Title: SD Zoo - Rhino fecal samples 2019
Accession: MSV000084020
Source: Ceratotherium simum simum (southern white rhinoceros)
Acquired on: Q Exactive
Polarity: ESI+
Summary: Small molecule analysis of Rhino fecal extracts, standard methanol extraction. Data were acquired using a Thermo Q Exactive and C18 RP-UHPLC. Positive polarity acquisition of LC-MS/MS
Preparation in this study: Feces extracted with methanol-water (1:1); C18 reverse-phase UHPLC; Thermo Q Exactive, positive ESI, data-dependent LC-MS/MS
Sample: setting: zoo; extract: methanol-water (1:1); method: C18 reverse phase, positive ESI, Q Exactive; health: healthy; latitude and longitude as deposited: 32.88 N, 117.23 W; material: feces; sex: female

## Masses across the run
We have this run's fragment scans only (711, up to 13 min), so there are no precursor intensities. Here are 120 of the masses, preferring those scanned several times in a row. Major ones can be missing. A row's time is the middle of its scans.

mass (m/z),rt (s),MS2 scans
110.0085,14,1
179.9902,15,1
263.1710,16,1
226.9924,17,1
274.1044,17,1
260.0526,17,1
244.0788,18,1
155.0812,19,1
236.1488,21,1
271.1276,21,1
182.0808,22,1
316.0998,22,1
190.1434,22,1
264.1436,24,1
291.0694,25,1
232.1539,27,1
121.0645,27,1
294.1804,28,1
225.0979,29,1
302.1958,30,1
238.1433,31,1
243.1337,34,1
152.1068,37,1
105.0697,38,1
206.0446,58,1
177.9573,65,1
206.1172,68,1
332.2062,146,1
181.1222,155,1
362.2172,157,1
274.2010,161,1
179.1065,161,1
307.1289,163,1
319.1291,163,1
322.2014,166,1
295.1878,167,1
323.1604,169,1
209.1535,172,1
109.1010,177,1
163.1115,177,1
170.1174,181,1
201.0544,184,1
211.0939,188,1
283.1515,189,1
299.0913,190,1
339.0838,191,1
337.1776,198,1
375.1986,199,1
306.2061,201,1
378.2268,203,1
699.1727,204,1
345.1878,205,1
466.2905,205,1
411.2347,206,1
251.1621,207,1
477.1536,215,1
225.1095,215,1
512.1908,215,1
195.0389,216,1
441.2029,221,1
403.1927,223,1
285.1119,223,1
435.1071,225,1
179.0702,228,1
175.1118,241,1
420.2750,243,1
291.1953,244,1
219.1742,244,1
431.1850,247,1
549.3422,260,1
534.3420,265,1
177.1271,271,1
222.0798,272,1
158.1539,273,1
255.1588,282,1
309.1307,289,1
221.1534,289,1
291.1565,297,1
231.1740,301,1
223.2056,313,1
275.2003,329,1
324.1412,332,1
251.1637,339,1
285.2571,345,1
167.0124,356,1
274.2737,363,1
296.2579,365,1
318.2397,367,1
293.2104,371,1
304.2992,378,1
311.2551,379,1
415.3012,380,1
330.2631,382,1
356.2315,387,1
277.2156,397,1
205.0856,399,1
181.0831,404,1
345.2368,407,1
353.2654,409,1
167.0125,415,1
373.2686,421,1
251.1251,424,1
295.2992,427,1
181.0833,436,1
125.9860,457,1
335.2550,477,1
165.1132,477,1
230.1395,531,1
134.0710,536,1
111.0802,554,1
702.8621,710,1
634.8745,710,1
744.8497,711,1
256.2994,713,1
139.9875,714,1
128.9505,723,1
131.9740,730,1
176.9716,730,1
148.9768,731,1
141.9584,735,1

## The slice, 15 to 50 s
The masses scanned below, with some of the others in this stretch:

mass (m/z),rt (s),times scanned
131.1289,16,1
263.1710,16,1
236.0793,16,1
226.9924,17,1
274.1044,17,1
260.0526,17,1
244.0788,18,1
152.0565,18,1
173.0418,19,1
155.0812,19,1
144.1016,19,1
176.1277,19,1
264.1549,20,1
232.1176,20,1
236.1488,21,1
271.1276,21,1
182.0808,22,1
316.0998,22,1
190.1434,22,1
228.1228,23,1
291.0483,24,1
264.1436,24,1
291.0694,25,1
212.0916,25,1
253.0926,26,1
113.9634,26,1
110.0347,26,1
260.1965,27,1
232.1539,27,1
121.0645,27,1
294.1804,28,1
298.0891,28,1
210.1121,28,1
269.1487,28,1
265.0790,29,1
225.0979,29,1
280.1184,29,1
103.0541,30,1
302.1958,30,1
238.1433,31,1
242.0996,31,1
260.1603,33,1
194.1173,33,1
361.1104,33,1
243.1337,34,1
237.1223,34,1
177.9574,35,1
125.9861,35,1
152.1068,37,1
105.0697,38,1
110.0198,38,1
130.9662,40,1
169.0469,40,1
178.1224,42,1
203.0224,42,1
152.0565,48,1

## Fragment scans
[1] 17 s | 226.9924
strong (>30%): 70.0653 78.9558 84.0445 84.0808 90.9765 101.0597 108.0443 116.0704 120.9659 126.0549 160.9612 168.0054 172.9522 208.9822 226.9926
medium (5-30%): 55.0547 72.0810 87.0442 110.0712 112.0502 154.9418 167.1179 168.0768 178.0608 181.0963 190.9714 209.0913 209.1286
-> Precursor loses H2O to 208.9822, 2 H2O to 190.9714.

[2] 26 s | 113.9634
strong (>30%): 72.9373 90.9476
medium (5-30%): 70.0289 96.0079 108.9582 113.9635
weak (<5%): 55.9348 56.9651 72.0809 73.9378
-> Reads as iron adduct ion (FeC2H4NO+).

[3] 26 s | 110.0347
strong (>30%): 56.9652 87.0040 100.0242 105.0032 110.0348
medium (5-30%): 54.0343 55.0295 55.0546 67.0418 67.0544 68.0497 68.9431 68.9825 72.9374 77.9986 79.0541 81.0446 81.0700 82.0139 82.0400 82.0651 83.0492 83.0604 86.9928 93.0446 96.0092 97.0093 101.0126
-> Composition C4H4N3O+; not identified further. Possibly formed in the source. Some main peaks are unassigned, so the spectrum may be mixed.

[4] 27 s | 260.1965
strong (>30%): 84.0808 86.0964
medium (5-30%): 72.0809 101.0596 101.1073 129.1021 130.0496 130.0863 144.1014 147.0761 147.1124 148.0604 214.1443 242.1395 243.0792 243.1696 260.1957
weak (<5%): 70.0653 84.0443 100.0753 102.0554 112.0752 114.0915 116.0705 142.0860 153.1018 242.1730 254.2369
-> Ion C12H26N3O3+, likely [M+H]+ of C12H25N3O3; structure open. Likely class: Carboxylic acids and derivatives.
Peaks: 260.1957 = precursor; 243.1696 = C12H23N2O3+ (NH3 lost); 214.1443 = C11H20NO3+ (CH6N2 lost); 147.1124 = C6H15N2O2+; 147.0761 = C5H11N2O3+; 144.1014 = C7H14NO2+; 130.0863 = C6H12NO2+; 130.0496 = C5H8NO3+; 129.1021 = C6H13N2O+; 114.0915 = C6H12NO+; 101.1073 = C5H13N2+; 101.0596 = C5H9O2+; 86.0964 = C5H12N+; 84.0808 = C5H10N+; 84.0443 = C4H6NO+; 72.0809 = C4H10N+; 70.0653 = C4H8N+
Ranked candidates for C12H25N3O3 [M+H]+: isoleucyl-lysine, CCC(C)C(N)C(=O)NC(CCCCN)C(=O)O (0.20); leucyllysine, CC(C)CC(N)C(=O)NC(CCCCN)C(=O)O (0.12); none of these (0.68)

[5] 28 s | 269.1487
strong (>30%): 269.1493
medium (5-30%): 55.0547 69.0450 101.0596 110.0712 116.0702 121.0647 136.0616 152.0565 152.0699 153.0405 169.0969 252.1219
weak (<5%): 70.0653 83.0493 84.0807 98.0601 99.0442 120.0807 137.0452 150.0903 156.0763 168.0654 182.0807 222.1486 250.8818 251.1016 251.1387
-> Ion formula probably C13H21N2O4+. A better scan would help confirm this.
Peaks: 269.1493 = precursor; 252.1219 = C13H18NO4+ (NH3 lost); 251.1387 = C13H19N2O3+ (H2O lost); 182.0807 = C9H12NO3+ (C4H9NO lost); 169.0969 = C8H13N2O2+; 168.0654 = C8H10NO3+; 152.0699 = C8H10NO2+; 150.0903 = C9H12NO+; 121.0647 = C8H9O+; 120.0807 = C8H10N+; 116.0702 = C5H10NO2+; 101.0596 = C5H9O2+; 99.0442 = C5H7O2+; 98.0601 = C5H8NO+; 84.0807 = C5H10N+; 83.0493 = C5H7O+; 70.0653 = C4H8N+; 69.0450 = C3H5N2+; 55.0547 = C4H7+

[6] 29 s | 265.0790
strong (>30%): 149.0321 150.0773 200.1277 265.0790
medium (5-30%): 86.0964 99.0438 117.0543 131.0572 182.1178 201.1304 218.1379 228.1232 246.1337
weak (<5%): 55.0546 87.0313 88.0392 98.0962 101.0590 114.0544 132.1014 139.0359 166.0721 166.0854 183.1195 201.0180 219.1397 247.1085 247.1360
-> Composition C10H14N2NaO5+; not identified further.

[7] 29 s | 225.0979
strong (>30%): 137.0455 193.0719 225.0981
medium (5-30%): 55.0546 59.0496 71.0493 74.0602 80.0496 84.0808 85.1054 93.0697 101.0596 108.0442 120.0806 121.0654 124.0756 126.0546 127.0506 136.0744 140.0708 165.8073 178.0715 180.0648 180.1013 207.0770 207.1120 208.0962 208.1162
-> Ion C9H13N4O3+, likely [M+H]+ of C9H12N4O3; structure open. Likely class: Imidazopyrimidines. A better scan would help confirm this.
Peaks: 225.0981 = precursor; 208.0962 = C9H12N4O2+•; 193.0719 = C8H9N4O2+ (CH4O lost); 180.1013 = C8H12N4O+•; 140.0708 = C7H10NO2+ (C2H3N3O lost); 137.0455 = C5H5N4O+ (C4H8O2 lost); 127.0506 = C5H7N2O2+ (C4H6N2O lost); 126.0546 = C6H8NO2+ (C3H5N3O lost); 124.0756 = C7H10NO+; 120.0806 = C8H10N+; 108.0442 = C6H6NO+; 101.0596 = C5H9O2+; 93.0697 = C7H9+; 84.0808 = C5H10N+; 80.0496 = C5H6N+; 74.0602 = C3H8NO+; 71.0493 = C4H7O+; 59.0496 = C3H7O+; 55.0546 = C4H7+

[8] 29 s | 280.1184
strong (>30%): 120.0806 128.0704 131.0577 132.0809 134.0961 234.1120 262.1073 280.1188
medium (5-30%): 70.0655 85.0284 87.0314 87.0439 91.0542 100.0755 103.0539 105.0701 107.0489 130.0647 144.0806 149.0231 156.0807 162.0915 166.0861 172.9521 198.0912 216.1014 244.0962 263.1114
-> Likely metal adduct ion.

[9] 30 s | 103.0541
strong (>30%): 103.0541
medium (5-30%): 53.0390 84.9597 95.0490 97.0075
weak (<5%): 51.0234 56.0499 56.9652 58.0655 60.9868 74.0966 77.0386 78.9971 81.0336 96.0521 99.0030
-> Composition C8H7+; not identified further. This ion alone may not settle the call.

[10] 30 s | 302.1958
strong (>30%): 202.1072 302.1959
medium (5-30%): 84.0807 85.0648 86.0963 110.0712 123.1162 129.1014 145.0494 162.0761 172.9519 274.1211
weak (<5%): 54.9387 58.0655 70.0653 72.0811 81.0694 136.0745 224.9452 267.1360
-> [M+H]+ of C15H27NO5, probably CC1(C)CC(O)CC(C)(C)N1CCOC(=O)CCC(=O)O.
Peaks: 302.1959 = precursor; 202.1072 = C9H16NO4+; 162.0761 = C6H12NO4+; 145.0494 = C6H9O4+; 123.1162 = C9H15+; 86.0963 = C5H12N+; 85.0648 = C5H9O+; 84.0807 = C5H10N+ tetrahydropyridinium (piperidine type); 72.0811 = C4H10N+; 70.0653 = C4H8N+; 58.0655 = C3H8N+
Ranked candidates for C15H27NO5 [M+H]+: CC1(C)CC(O)CC(C)(C)N1CCOC(=O)CCC(=O)O (0.71); none of these (0.29)

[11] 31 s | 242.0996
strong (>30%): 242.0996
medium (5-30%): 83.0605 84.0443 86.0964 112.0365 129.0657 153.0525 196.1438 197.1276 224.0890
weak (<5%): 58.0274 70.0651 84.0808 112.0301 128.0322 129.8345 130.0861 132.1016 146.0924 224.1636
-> [M+Na]+ of C9H17NO5, probably pantothenic acid, CC(C)(CO)C(O)C(=O)NCCC(=O)O. Likely class: Organooxygen compounds.
Peaks: 242.0996 = precursor; 224.0890 = C9H15NNaO4+ (H2O lost); 153.0525 = C6H10NaO3+ (C3H7NO2 lost); 132.1016 = C6H14NO2+; 130.0861 = C6H12NO2+; 128.0322 = C3H7NNaO3+; 112.0365 = C3H7NNaO2+; 86.0964 = C5H12N+; 84.0808 = C5H10N+; 84.0443 = C4H6NO+; 70.0651 = C4H8N+
Ranked candidates for C9H17NO5 [M+Na]+: pantothenic acid, CC(C)(CO)C(O)C(=O)NCCC(=O)O (0.85); none of these (0.15)

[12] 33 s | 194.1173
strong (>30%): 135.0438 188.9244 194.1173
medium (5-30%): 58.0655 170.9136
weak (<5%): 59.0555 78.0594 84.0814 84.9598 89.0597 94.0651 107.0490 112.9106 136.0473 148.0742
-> [M]+ of C11H16NO2; best candidate, uncertain: (4-carboxyphenyl)methyl-trimethylazanium, C[N+](C)(C)Cc1ccc(C(=O)O)cc1.
Peaks: 194.1173 = precursor; 135.0438 = C8H7O2+ (C3H9N lost); 107.0490 = C7H7O+ (C4H9NO lost); 58.0655 = C3H8N+
Ranked candidates for C11H16NO2 [M]+: (4-carboxyphenyl)methyl-trimethylazanium, C[N+](C)(C)Cc1ccc(C(=O)O)cc1 (0.67); (3-carboxyphenyl)methyl-trimethylazanium, C[N+](C)(C)Cc1cccc(C(=O)O)c1 (0.03); none of these (0.30)

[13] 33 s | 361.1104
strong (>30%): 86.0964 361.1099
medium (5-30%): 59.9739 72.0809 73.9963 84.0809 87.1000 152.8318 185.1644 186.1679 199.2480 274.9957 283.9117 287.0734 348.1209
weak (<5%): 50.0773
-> Small ions: 86.0964 C5H12N+, 84.0809 C5H10N+, 72.0809 C4H10N+.

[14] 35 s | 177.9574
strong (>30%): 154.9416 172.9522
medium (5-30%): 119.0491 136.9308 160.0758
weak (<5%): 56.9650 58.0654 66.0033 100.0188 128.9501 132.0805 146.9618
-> Likely inorganic or metal-containing ion.

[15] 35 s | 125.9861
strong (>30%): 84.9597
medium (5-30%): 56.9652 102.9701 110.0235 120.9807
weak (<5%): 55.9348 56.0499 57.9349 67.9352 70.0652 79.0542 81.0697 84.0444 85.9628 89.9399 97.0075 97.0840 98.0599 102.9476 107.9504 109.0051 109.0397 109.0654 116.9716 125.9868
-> Reads as calcium adduct ion (CaC3H4NO2+).

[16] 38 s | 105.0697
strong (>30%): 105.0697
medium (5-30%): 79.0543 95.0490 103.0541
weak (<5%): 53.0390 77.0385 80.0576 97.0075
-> Composition C8H9+; not identified further.

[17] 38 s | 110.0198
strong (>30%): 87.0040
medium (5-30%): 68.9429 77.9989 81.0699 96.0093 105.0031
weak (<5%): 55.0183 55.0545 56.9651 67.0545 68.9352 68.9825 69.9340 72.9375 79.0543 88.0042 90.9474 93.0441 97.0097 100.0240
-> Likely inorganic or metal-containing ion. A better scan would help confirm this.

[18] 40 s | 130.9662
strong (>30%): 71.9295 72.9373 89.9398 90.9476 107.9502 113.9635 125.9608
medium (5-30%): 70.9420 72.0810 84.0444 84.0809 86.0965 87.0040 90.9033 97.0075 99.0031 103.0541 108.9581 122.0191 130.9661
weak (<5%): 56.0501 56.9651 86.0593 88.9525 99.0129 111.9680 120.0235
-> Likely inorganic or metal-containing ion.

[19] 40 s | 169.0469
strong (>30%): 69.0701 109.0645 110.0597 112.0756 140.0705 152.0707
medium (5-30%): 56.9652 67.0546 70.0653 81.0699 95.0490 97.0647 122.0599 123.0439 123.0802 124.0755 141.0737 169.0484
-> Small ions: 97.0647 C6H9O+, 69.0701 C5H9+, 67.0546 C5H7+.

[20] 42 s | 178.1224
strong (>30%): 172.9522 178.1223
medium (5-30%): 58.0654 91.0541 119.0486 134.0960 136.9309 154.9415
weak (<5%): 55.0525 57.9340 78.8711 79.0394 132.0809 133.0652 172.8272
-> Ion formula probably C11H16NO+.

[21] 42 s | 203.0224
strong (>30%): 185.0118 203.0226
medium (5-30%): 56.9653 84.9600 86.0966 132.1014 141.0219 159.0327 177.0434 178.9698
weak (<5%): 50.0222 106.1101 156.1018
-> Reads as calcium adduct ion (CaC6H11O5+).

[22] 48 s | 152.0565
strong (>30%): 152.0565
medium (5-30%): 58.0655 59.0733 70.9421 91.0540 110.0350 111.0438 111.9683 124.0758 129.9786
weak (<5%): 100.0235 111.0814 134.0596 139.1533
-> Composition C5H6N5O+; not identified further. A better scan would help confirm this.

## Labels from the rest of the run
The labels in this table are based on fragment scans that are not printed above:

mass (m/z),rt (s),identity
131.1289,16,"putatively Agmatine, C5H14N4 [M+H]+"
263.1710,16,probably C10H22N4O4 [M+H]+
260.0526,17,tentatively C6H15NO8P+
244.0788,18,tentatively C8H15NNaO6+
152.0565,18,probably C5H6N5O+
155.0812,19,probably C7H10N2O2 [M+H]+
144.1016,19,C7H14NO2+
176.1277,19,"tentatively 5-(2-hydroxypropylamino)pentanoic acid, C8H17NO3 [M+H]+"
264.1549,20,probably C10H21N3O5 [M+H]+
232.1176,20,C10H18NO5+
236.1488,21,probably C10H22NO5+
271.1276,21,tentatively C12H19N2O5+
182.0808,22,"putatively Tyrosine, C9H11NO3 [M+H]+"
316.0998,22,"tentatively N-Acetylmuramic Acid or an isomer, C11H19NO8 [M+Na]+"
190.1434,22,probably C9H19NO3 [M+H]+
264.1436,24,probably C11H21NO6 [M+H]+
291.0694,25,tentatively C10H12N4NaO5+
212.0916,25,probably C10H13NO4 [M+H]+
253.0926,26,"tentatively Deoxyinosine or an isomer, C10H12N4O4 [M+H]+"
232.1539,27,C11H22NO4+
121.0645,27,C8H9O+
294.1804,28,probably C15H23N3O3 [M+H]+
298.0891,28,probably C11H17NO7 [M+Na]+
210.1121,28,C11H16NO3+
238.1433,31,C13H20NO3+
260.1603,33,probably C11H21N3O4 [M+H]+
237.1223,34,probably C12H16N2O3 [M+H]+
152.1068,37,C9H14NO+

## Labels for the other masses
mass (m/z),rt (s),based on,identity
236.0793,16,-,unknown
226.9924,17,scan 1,unknown
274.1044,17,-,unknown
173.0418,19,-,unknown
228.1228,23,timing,probably [M+H-2H2O]+ of the molecule that gives 264.1436 (C11H21NO6)
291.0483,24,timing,probably [M+K]+ of the molecule that gives 253.0926 (tentatively Deoxyinosine or an isomer)
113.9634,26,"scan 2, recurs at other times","probably an iron adduct ion (perhaps background, or a peak's tail)"
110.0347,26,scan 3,probably C4H4N3O+ (the spectrum may be mixed)
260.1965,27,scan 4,probably C12H25N3O3 [M+H]+
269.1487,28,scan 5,tentatively C13H21N2O4+
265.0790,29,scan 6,probably C10H14N2NaO5+
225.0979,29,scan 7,probably C9H12N4O3 [M+H]+
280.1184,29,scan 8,probably a metal adduct ion
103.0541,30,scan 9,probably C8H7+
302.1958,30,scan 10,"likely CC1(C)CC(O)CC(C)(C)N1CCOC(=O)CCC(=O)O, C15H27NO5 [M+H]+, usually a lab contaminant"
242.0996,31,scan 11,"likely pantothenic acid, C9H17NO5 [M+Na]+"
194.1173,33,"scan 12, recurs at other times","tentatively (4-carboxyphenyl)methyl-trimethylazanium, C11H16NO2 [M]+, usually a lab contaminant (perhaps background, or a peak's tail)"
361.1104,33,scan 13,unknown
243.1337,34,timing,probably [M+H-NH3]+ of the molecule that gives 260.1603 (C11H21N3O4)
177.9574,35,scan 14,probably an inorganic or metal-containing ion
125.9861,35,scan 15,probably a calcium adduct ion
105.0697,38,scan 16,probably C8H9+
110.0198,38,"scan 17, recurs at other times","probably an inorganic or metal-containing ion (perhaps background, or a peak's tail)"
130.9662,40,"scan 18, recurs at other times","probably an inorganic or metal-containing ion (perhaps background, or a peak's tail)"
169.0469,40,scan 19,unknown
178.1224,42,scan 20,tentatively C11H16NO+
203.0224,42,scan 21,probably a calcium adduct ion
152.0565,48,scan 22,probably C5H6N5O+

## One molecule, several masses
- At 24 s, 2 masses probably come from one molecule, C11H21NO6: 264.1436 [M+H]+ and 228.1228 [M+H-2H2O]+.
- At 26 s, 2 masses probably come from one molecule, tentatively Deoxyinosine or an isomer (C10H12N4O4): 253.0926 [M+H]+ and 291.0483 [M+K]+.
- At 33 s, 2 masses probably come from one molecule, C11H21N3O4: 260.1603 [M+H]+ and 243.1337 [M+H-NH3]+.